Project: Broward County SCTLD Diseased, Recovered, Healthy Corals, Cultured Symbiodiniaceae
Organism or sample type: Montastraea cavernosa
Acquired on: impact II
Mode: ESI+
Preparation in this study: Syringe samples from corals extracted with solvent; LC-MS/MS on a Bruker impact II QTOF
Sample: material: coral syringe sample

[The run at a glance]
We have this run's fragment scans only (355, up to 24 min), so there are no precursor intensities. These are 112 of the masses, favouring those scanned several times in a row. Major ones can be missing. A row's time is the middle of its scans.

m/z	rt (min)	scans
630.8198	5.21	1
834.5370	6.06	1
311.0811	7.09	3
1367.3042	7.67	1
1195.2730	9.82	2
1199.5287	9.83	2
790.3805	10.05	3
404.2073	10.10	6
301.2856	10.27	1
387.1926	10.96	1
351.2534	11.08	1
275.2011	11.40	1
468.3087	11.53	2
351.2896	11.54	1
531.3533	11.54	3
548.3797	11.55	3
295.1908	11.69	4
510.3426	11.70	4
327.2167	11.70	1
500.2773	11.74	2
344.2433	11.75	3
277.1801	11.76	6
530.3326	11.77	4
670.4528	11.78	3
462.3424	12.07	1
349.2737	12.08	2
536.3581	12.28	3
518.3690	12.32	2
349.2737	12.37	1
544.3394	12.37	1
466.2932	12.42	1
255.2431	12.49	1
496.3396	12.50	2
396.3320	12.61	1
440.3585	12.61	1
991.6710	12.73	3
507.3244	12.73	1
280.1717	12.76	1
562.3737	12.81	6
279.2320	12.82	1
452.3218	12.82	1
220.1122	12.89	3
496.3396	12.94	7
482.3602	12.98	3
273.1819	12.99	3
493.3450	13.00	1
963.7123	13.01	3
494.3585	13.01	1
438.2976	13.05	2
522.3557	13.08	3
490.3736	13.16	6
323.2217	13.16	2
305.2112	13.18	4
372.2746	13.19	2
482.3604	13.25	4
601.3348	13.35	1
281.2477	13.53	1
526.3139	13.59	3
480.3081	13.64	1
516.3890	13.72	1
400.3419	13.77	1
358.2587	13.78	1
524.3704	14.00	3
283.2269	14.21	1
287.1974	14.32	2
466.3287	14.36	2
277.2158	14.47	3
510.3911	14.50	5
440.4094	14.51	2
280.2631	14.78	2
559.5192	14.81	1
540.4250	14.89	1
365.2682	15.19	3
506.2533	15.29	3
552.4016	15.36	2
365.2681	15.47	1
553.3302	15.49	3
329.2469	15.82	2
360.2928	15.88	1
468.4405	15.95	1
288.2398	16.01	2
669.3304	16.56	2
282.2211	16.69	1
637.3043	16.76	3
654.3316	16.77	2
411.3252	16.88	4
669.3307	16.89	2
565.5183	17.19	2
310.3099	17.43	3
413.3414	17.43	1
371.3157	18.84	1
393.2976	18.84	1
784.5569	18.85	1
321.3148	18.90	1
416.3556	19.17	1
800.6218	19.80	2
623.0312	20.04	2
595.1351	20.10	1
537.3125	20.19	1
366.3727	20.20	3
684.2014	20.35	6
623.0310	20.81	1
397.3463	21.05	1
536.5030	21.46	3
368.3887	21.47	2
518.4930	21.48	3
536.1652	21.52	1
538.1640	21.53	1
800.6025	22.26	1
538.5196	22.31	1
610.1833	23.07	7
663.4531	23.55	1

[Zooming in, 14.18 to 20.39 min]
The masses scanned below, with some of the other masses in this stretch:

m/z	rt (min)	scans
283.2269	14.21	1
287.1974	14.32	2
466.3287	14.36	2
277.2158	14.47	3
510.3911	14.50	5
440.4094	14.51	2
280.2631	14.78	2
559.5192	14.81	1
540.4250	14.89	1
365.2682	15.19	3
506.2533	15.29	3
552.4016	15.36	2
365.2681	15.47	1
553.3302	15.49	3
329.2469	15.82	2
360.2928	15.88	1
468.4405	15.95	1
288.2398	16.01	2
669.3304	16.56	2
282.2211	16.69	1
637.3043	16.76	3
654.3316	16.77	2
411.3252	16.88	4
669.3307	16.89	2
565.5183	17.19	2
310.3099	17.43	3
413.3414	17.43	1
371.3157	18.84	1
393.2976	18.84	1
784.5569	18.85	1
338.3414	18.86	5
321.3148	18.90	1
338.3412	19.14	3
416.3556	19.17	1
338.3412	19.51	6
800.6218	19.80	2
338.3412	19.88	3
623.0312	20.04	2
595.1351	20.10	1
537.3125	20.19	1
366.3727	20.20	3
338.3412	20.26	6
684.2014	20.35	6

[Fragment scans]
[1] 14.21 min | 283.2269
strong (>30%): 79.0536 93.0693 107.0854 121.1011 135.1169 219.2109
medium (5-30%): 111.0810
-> The ion is C17H31O3+.
Fragment ions: 219.2109 C16H27+ (loss of CH2O2 + H2O) | 135.1169 C10H15+ | 121.1011 C9H13+ | 111.0810 C7H11O+ | 107.0854 C8H11+ | 93.0693 C7H9+ | 79.0536 C6H7+

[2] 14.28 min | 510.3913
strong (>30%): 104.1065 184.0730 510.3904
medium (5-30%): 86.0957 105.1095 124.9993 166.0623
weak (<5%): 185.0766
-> Lipid LPC O-18:0 (C26H56NO6P, [M+H]+), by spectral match.
Fragment ions: 510.3904 C26H57NO6P+ precursor | 184.0730 C5H15NO4P+ | 166.0623 C5H13NO3P+ | 124.9993 C2H6O4P+ | 104.1065 C5H14NO+ | 86.0957 C5H12N+

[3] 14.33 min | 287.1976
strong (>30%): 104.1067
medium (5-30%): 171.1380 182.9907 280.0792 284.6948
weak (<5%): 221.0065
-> Low-mass fragments fit 171.1380 C10H19O2+, 104.1067 C5H14NO+. Formula: undetermined. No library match.

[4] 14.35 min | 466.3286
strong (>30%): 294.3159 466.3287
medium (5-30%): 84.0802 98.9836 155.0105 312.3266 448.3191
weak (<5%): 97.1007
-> Likely formula C23H48NO6P ([M+H]+, ion C23H49NO6P+). Likely class: Glycerophospholipids.
Fragment ions: 466.3287 C23H49NO6P+ precursor | 448.3191 C23H47NO5P+ (loss of H2O) | 312.3266 C20H42NO+ | 294.3159 C20H40N+ | 155.0105 C3H8O5P+ | 98.9836 H4O4P+ | 84.0802 C5H10N+

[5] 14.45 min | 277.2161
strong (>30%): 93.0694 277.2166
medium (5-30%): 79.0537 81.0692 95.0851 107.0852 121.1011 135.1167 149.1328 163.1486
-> The ion is C18H29O2+.
Fragment ions: 277.2166 C18H29O2+ precursor | 163.1486 C12H19+ | 149.1328 C11H17+ | 135.1167 C10H15+ | 121.1011 C9H13+ | 107.0852 C8H11+ | 95.0851 C7H11+ | 93.0694 C7H9+ | 81.0692 C6H9+ | 79.0537 C6H7+

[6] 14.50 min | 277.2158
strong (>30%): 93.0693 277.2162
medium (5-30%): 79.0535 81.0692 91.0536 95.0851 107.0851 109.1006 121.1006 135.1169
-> The ion is C18H29O2+.
Fragment ions: 277.2162 C18H29O2+ precursor | 135.1169 C10H15+ | 121.1006 C9H13+ | 109.1006 C8H13+ | 107.0851 C8H11+ | 95.0851 C7H11+ | 93.0693 C7H9+ | 91.0536 C7H7+ | 81.0692 C6H9+ | 79.0535 C6H7+

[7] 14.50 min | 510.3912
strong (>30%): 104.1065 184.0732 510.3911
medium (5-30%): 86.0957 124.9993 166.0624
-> LPC O-18:0, C26H56NO6P, [M+H]+ (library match).
Fragment ions: 510.3911 C26H57NO6P+ precursor | 184.0732 C5H15NO4P+ | 166.0624 C5H13NO3P+ | 124.9993 C2H6O4P+ | 104.1065 C5H14NO+ | 86.0957 C5H12N+

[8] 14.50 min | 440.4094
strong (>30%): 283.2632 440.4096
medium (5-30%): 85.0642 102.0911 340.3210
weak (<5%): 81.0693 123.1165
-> Likely formula C27H53NO3 ([M+H]+, ion C27H54NO3+). Likely class: Fatty Acyls.
Fragment ions: 440.4096 C27H54NO3+ precursor | 340.3210 C21H42NO2+ | 283.2632 C18H35O2+ | 123.1165 C9H15+ | 102.0911 C5H12NO+ | 85.0642 C5H9O+ | 81.0693 C6H9+
Possible structures for C27H53NO3 [M+H]+ (probability): CCCCCCCCCCCCCCCC(=O)OCCN1C(C)(C)CC(O)CC1(C)C (in silico) (20%) | something else (80%)

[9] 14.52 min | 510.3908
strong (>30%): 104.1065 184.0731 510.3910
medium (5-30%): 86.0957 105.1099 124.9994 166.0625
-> C26H56NO6P, seen as [M+H]+: LPC O-18:0.
Fragment ions: 510.3910 C26H57NO6P+ precursor | 184.0731 C5H15NO4P+ | 166.0625 C5H13NO3P+ | 124.9994 C2H6O4P+ | 104.1065 C5H14NO+ | 86.0957 C5H12N+

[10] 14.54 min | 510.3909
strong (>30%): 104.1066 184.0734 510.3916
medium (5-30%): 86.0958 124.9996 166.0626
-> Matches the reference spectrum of LPC O-18:0: C26H56NO6P, ion [M+H]+. Branching and the place of the chain on the backbone are not determined.
Fragment ions: 510.3916 C26H57NO6P+ precursor | 184.0734 C5H15NO4P+ | 166.0626 C5H13NO3P+ | 124.9996 C2H6O4P+ | 104.1066 C5H14NO+ | 86.0958 C5H12N+

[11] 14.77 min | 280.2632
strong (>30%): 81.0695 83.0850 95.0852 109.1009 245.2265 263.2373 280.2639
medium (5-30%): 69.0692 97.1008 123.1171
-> The ion is C18H34NO+.
Fragment ions: 280.2639 C18H34NO+ precursor | 263.2373 C18H31O+ (loss of NH3) | 245.2265 C18H29+ (loss of H2O + NH3) | 123.1171 C9H15+ | 109.1009 C8H13+ | 97.1008 C7H13+ | 95.0852 C7H11+ | 83.0850 C6H11+ | 81.0695 C6H9+ | 69.0692 C5H9+

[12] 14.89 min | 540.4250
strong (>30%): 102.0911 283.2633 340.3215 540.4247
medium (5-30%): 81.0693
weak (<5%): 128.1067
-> Best ion formula, uncertain: C31H58NO6+.
Fragment ions: 540.4247 C31H58NO6+ precursor | 340.3215 C21H42NO2+ | 283.2633 C18H35O2+ | 128.1067 C7H14NO+ | 102.0911 C5H12NO+ | 81.0693 C6H9+

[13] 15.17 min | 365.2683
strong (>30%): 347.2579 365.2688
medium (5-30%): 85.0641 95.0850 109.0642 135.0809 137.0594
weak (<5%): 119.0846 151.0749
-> The ion is C22H37O4+.
Fragment ions: 365.2688 C22H37O4+ precursor | 347.2579 C22H35O3+ (loss of H2O) | 151.0749 C9H11O2+ | 137.0594 C8H9O2+ | 135.0809 C9H11O+ | 119.0846 C9H11+ | 109.0642 C7H9O+ | 95.0850 C7H11+ | 85.0641 C5H9O+
Possible structures for C22H36O4 [M+H]+ (probability): 2-[(E)-hexadec-14-enoyl]-3,4-dihydroxycyclohex-2-en-1-one, CC=CCCCCCCCCCCCCC(=O)C1=C(O)C(O)CCC1=O (11%) | something else (89%)

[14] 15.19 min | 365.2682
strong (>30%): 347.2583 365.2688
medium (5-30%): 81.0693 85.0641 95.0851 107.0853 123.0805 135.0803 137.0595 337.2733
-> Likely formula C22H36O4 ([M+H]+, ion C22H37O4+).
Fragment ions: 365.2688 C22H37O4+ precursor | 347.2583 C22H35O3+ (loss of H2O) | 337.2733 C21H37O3+ (loss of CO) | 137.0595 C8H9O2+ | 135.0803 C9H11O+ | 123.0805 C8H11O+ | 107.0853 C8H11+ | 95.0851 C7H11+ | 85.0641 C5H9O+ | 81.0693 C6H9+
Possible structures for C22H36O4 [M+H]+ (probability): CC(C)CCC1=C(O)C(C)(CCC(C)C)C(=O)C(C(=O)CC(C)C)=C1O (14%) | 6-dodecanoyl-2,2,4,4-tetramethylcyclohexane-1,3,5-trione, CCCCCCCCCCCC(=O)C1C(=O)C(C)(C)C(=O)C(C)(C)C1=O (9%) | CC(C)CCC(=O)C1(C)C(O)=C(C(=O)CC(C)C)C(=O)C1CCC(C)C (7%) | 2-heptyl-3,6-dihydroxy-5-nonylcyclohexa-2,5-diene-1,4-dione, CCCCCCCCCC1=C(O)C(=O)C(CCCCCCC)=C(O)C1=O (4%) | something else (66%)

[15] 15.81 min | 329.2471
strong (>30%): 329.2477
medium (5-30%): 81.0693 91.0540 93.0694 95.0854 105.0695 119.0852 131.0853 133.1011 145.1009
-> The ion is C22H33O2+. Likely class: Fatty Acyls.
Fragment ions: 329.2477 C22H33O2+ precursor | 145.1009 C11H13+ | 133.1011 C10H13+ | 131.0853 C10H11+ | 119.0852 C9H11+ | 105.0695 C8H9+ | 95.0854 C7H11+ | 93.0694 C7H9+ | 91.0540 C7H7+ | 81.0693 C6H9+

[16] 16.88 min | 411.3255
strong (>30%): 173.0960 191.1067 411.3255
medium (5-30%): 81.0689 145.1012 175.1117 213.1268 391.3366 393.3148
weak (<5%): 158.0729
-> The ion is C28H43O2+.
Fragment ions: 411.3255 C28H43O2+ precursor | 393.3148 C28H41O+ (loss of H2O) | 213.1268 C15H17O+ | 191.1067 C12H15O2+ | 175.1117 C12H15O+ | 173.0960 C12H13O+ | 145.1012 C11H13+ | 81.0689 C6H9+

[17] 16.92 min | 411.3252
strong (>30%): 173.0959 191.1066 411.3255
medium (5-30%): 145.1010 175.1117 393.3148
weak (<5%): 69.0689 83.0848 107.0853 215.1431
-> The ion is C28H43O2+. Likely class: Steroids and steroid derivatives.
Fragment ions: 411.3255 C28H43O2+ precursor | 393.3148 C28H41O+ (loss of H2O) | 215.1431 C15H19O+ | 191.1066 C12H15O2+ | 175.1117 C12H15O+ | 173.0959 C12H13O+ | 145.1010 C11H13+ | 83.0848 C6H11+

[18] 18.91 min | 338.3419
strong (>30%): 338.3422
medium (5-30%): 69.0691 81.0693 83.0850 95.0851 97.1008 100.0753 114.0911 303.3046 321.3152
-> Likely formula C22H43NO ([M+H]+, ion C22H44NO+).
Fragment ions: 338.3422 C22H44NO+ precursor | 321.3152 C22H41O+ (loss of NH3) | 303.3046 C22H39+ (loss of H2O + NH3) | 114.0911 C6H12NO+ | 100.0753 C5H10NO+ | 97.1008 C7H13+ | 95.0851 C7H11+ | 83.0850 C6H11+ | 81.0693 C6H9+ | 69.0691 C5H9+

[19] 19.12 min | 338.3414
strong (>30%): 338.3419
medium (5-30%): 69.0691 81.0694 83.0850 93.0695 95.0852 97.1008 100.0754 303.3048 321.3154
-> The ion is C22H44NO+. Likely class: Fatty Acyls.
Fragment ions: 338.3419 C22H44NO+ precursor | 321.3154 C22H41O+ (loss of NH3) | 303.3048 C22H39+ (loss of H2O + NH3) | 100.0754 C5H10NO+ | 97.1008 C7H13+ | 95.0852 C7H11+ | 93.0695 C7H9+ | 83.0850 C6H11+ | 81.0694 C6H9+ | 69.0691 C5H9+

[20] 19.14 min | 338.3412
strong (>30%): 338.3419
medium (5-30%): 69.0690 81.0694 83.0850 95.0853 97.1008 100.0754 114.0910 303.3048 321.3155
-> The ion is C22H44NO+.
Fragment ions: 338.3419 C22H44NO+ precursor | 321.3155 C22H41O+ (loss of NH3) | 303.3048 C22H39+ (loss of H2O + NH3) | 114.0910 C6H12NO+ | 100.0754 C5H10NO+ | 97.1008 C7H13+ | 95.0853 C7H11+ | 83.0850 C6H11+ | 81.0694 C6H9+ | 69.0690 C5H9+

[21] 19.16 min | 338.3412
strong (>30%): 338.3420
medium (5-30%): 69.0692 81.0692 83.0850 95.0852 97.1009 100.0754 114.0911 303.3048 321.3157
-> The ion is C22H44NO+.
Fragment ions: 338.3420 C22H44NO+ precursor | 321.3157 C22H41O+ (loss of NH3) | 303.3048 C22H39+ (loss of H2O + NH3) | 114.0911 C6H12NO+ | 100.0754 C5H10NO+ | 97.1009 C7H13+ | 95.0852 C7H11+ | 83.0850 C6H11+ | 81.0692 C6H9+ | 69.0692 C5H9+

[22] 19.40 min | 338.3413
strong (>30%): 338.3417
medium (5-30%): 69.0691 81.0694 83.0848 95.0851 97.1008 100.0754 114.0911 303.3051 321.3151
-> Level 3: C22H43NO | [M+H]+ | FA 22:1 amide or isomer.
Fragment ions: 338.3417 C22H44NO+ precursor | 321.3151 C22H41O+ (loss of NH3) | 303.3051 C22H39+ (loss of H2O + NH3) | 114.0911 C6H12NO+ | 100.0754 C5H10NO+ | 97.1008 C7H13+ | 95.0851 C7H11+ | 83.0848 C6H11+ | 81.0694 C6H9+

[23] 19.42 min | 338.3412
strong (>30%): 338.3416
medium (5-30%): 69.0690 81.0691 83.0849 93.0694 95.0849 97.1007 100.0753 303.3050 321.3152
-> Level 3: C22H43NO | [M+H]+ | FA 22:1 amide or isomer.
Fragment ions: 338.3416 C22H44NO+ precursor | 321.3152 C22H41O+ (loss of NH3) | 303.3050 C22H39+ (loss of H2O + NH3) | 100.0753 C5H10NO+ | 97.1007 C7H13+ | 95.0849 C7H11+ | 93.0694 C7H9+ | 83.0849 C6H11+ | 81.0691 C6H9+ | 69.0690 C5H9+

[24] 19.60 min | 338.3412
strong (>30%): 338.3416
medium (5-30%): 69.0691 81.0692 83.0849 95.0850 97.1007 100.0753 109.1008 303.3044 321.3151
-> Level 3: C22H43NO | [M+H]+ | FA 22:1 amide or isomer.
Fragment ions: 338.3416 C22H44NO+ precursor | 321.3151 C22H41O+ (loss of NH3) | 303.3044 C22H39+ (loss of H2O + NH3) | 109.1008 C8H13+ | 100.0753 C5H10NO+ | 97.1007 C7H13+ | 95.0850 C7H11+ | 83.0849 C6H11+ | 81.0692 C6H9+ | 69.0691 C5H9+

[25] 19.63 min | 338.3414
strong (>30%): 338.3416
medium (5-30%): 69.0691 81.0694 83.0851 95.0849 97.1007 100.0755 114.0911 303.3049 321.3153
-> Level 3: C22H43NO | [M+H]+ | FA 22:1 amide or isomer.
Fragment ions: 338.3416 C22H44NO+ precursor | 321.3153 C22H41O+ (loss of NH3) | 303.3049 C22H39+ (loss of H2O + NH3) | 114.0911 C6H12NO+ | 100.0755 C5H10NO+ | 97.1007 C7H13+ | 95.0849 C7H11+ | 83.0851 C6H11+ | 81.0694 C6H9+ | 69.0691 C5H9+

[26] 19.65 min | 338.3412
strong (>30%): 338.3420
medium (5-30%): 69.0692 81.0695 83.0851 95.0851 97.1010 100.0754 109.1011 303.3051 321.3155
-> C22H43NO, [M+H]+: FA 22:1 amide or an isomer (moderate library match).
Fragment ions: 338.3420 C22H44NO+ precursor | 321.3155 C22H41O+ (loss of NH3) | 303.3051 C22H39+ (loss of H2O + NH3) | 109.1011 C8H13+ | 100.0754 C5H10NO+ | 97.1010 C7H13+ | 95.0851 C7H11+ | 83.0851 C6H11+ | 81.0695 C6H9+

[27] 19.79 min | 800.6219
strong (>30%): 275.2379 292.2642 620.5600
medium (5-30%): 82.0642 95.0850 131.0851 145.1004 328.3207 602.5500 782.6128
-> Likely formula C45H85NO10 ([M+H]+, ion C45H86NO10+).
Fragment ions: 782.6128 C45H84NO9+ (loss of H2O) | 620.5600 C39H74NO4+ | 602.5500 C39H72NO3+ | 328.3207 C20H42NO2+ | 292.2642 C19H34NO+ | 145.1004 C11H13+ | 131.0851 C10H11+ | 95.0850 C7H11+ | 82.0642 C5H8N+

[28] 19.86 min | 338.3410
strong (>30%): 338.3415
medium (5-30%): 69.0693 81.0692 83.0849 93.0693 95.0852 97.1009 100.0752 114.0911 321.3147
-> Level 3: C22H43NO | [M+H]+ | FA 22:1 amide or isomer.
Fragment ions: 338.3415 C22H44NO+ precursor | 321.3147 C22H41O+ (loss of NH3) | 114.0911 C6H12NO+ | 100.0752 C5H10NO+ | 97.1009 C7H13+ | 95.0852 C7H11+ | 93.0693 C7H9+ | 83.0849 C6H11+ | 81.0692 C6H9+ | 69.0693 C5H9+

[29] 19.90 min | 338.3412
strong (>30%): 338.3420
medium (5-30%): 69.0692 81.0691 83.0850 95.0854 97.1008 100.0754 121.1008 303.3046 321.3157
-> Tentative: FA 22:1 amide (C22H43NO, [M+H]+). Double-bond position and branching are not determined.
Fragment ions: 338.3420 C22H44NO+ precursor | 321.3157 C22H41O+ (loss of NH3) | 303.3046 C22H39+ (loss of H2O + NH3) | 121.1008 C9H13+ | 100.0754 C5H10NO+ | 97.1008 C7H13+ | 95.0854 C7H11+ | 83.0850 C6H11+ | 81.0691 C6H9+ | 69.0692 C5H9+

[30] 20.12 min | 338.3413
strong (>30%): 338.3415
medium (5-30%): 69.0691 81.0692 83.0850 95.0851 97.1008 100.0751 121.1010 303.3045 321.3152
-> Tentative: FA 22:1 amide (C22H43NO, [M+H]+).
Fragment ions: 338.3415 C22H44NO+ precursor | 321.3152 C22H41O+ (loss of NH3) | 303.3045 C22H39+ (loss of H2O + NH3) | 121.1010 C9H13+ | 100.0751 C5H10NO+ | 97.1008 C7H13+ | 95.0851 C7H11+ | 83.0850 C6H11+ | 81.0692 C6H9+ | 69.0691 C5H9+

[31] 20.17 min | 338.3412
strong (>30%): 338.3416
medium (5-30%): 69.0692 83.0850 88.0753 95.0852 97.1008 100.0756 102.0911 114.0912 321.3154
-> [M+H]+ of C22H43NO. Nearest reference: FA 22:1 amide; the fit is partial.
Fragment ions: 338.3416 C22H44NO+ precursor | 321.3154 C22H41O+ (loss of NH3) | 114.0912 C6H12NO+ | 100.0756 C5H10NO+ | 97.1008 C7H13+ | 95.0852 C7H11+ | 83.0850 C6H11+ | 69.0692 C5H9+

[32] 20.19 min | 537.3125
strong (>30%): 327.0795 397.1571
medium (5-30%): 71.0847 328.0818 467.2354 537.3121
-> Likely formula C33H45O4P ([M+H]+, ion C33H46O4P+).

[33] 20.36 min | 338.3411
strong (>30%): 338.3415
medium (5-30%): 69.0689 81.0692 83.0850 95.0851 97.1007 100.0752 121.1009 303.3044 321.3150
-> Level 3: C22H43NO | [M+H]+ | FA 22:1 amide or isomer.
Fragment ions: 338.3415 C22H44NO+ precursor | 321.3150 C22H41O+ (loss of NH3) | 303.3044 C22H39+ (loss of H2O + NH3) | 121.1009 C9H13+ | 100.0752 C5H10NO+ | 97.1007 C7H13+ | 95.0851 C7H11+ | 83.0850 C6H11+ | 81.0692 C6H9+ | 69.0689 C5H9+

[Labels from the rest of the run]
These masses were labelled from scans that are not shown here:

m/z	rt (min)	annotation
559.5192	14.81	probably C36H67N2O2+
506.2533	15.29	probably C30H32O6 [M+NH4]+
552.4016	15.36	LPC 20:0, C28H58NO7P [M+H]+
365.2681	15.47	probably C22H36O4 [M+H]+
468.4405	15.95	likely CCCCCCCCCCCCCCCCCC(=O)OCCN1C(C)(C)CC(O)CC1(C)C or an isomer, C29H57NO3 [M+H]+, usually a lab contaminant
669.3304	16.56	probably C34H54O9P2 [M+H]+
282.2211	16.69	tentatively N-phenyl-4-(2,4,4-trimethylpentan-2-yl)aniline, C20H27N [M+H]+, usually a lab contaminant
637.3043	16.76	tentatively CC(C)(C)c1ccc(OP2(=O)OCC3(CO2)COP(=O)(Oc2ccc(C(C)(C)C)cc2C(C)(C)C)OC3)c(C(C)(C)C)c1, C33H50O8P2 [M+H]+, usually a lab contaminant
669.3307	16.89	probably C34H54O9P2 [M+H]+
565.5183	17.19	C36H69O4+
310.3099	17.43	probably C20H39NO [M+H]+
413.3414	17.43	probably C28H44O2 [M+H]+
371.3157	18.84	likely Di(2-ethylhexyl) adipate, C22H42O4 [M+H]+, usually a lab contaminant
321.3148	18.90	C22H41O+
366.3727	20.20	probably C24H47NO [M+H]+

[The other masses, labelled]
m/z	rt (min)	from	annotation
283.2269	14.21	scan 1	C17H31O3+
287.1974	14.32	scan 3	unlabelled
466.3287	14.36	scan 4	probably C23H48NO6P [M+H]+
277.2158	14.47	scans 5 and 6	C18H29O2+
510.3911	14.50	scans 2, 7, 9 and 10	putatively LPC O-18:0, C26H56NO6P [M+H]+
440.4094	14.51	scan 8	probably C27H53NO3 [M+H]+
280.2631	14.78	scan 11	C18H34NO+
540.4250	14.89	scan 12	tentatively C31H58NO6+
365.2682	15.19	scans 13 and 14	probably C22H36O4 [M+H]+
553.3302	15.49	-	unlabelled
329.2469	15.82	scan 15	C22H33O2+
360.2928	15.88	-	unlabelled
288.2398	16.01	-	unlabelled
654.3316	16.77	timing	probably [M+NH4]+ of the molecule that gives 637.3043 (C33H50O8P2), usually a lab contaminant
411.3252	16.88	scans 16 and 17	C28H43O2+
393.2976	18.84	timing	probably [M+Na]+ of the molecule that gives 371.3157 (likely Di(2-ethylhexyl) adipate), usually a lab contaminant
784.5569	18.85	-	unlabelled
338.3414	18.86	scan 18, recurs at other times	probably C22H43NO [M+H]+ (perhaps background, or a peak's tail)
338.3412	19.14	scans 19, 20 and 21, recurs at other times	C22H44NO+ (perhaps background, or a peak's tail)
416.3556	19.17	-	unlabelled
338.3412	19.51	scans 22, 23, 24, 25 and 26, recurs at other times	tentatively FA 22:1 amide or an isomer, C22H43NO [M+H]+, usually a lab contaminant (perhaps background, or a peak's tail)
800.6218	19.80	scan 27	probably C45H85NO10 [M+H]+
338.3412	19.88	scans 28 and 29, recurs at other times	tentatively FA 22:1 amide or an isomer, C22H43NO [M+H]+, usually a lab contaminant (perhaps background, or a peak's tail)
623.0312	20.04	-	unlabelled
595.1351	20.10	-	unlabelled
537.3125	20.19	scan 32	probably C33H45O4P [M+H]+
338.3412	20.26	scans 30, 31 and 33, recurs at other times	tentatively FA 22:1 amide or an isomer, C22H43NO [M+H]+, usually a lab contaminant (perhaps background, or a peak's tail)
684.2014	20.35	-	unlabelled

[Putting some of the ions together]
- At 16.76 min, 2 masses probably come from one molecule, tentatively CC(C)(C)c1ccc(OP2(=O)OCC3(CO2)COP(=O)(Oc2ccc(C(C)(C)C)cc2C(C)(C)C)OC3)c(C(C)(C)C)c1 (C33H50O8P2), usually a lab contaminant: 637.3043 [M+H]+ and 654.3316 [M+NH4]+.
- At 18.84 min, 2 masses probably come from one molecule, likely Di(2-ethylhexyl) adipate (C22H42O4), usually a lab contaminant: 371.3157 [M+H]+ and 393.2976 [M+Na]+.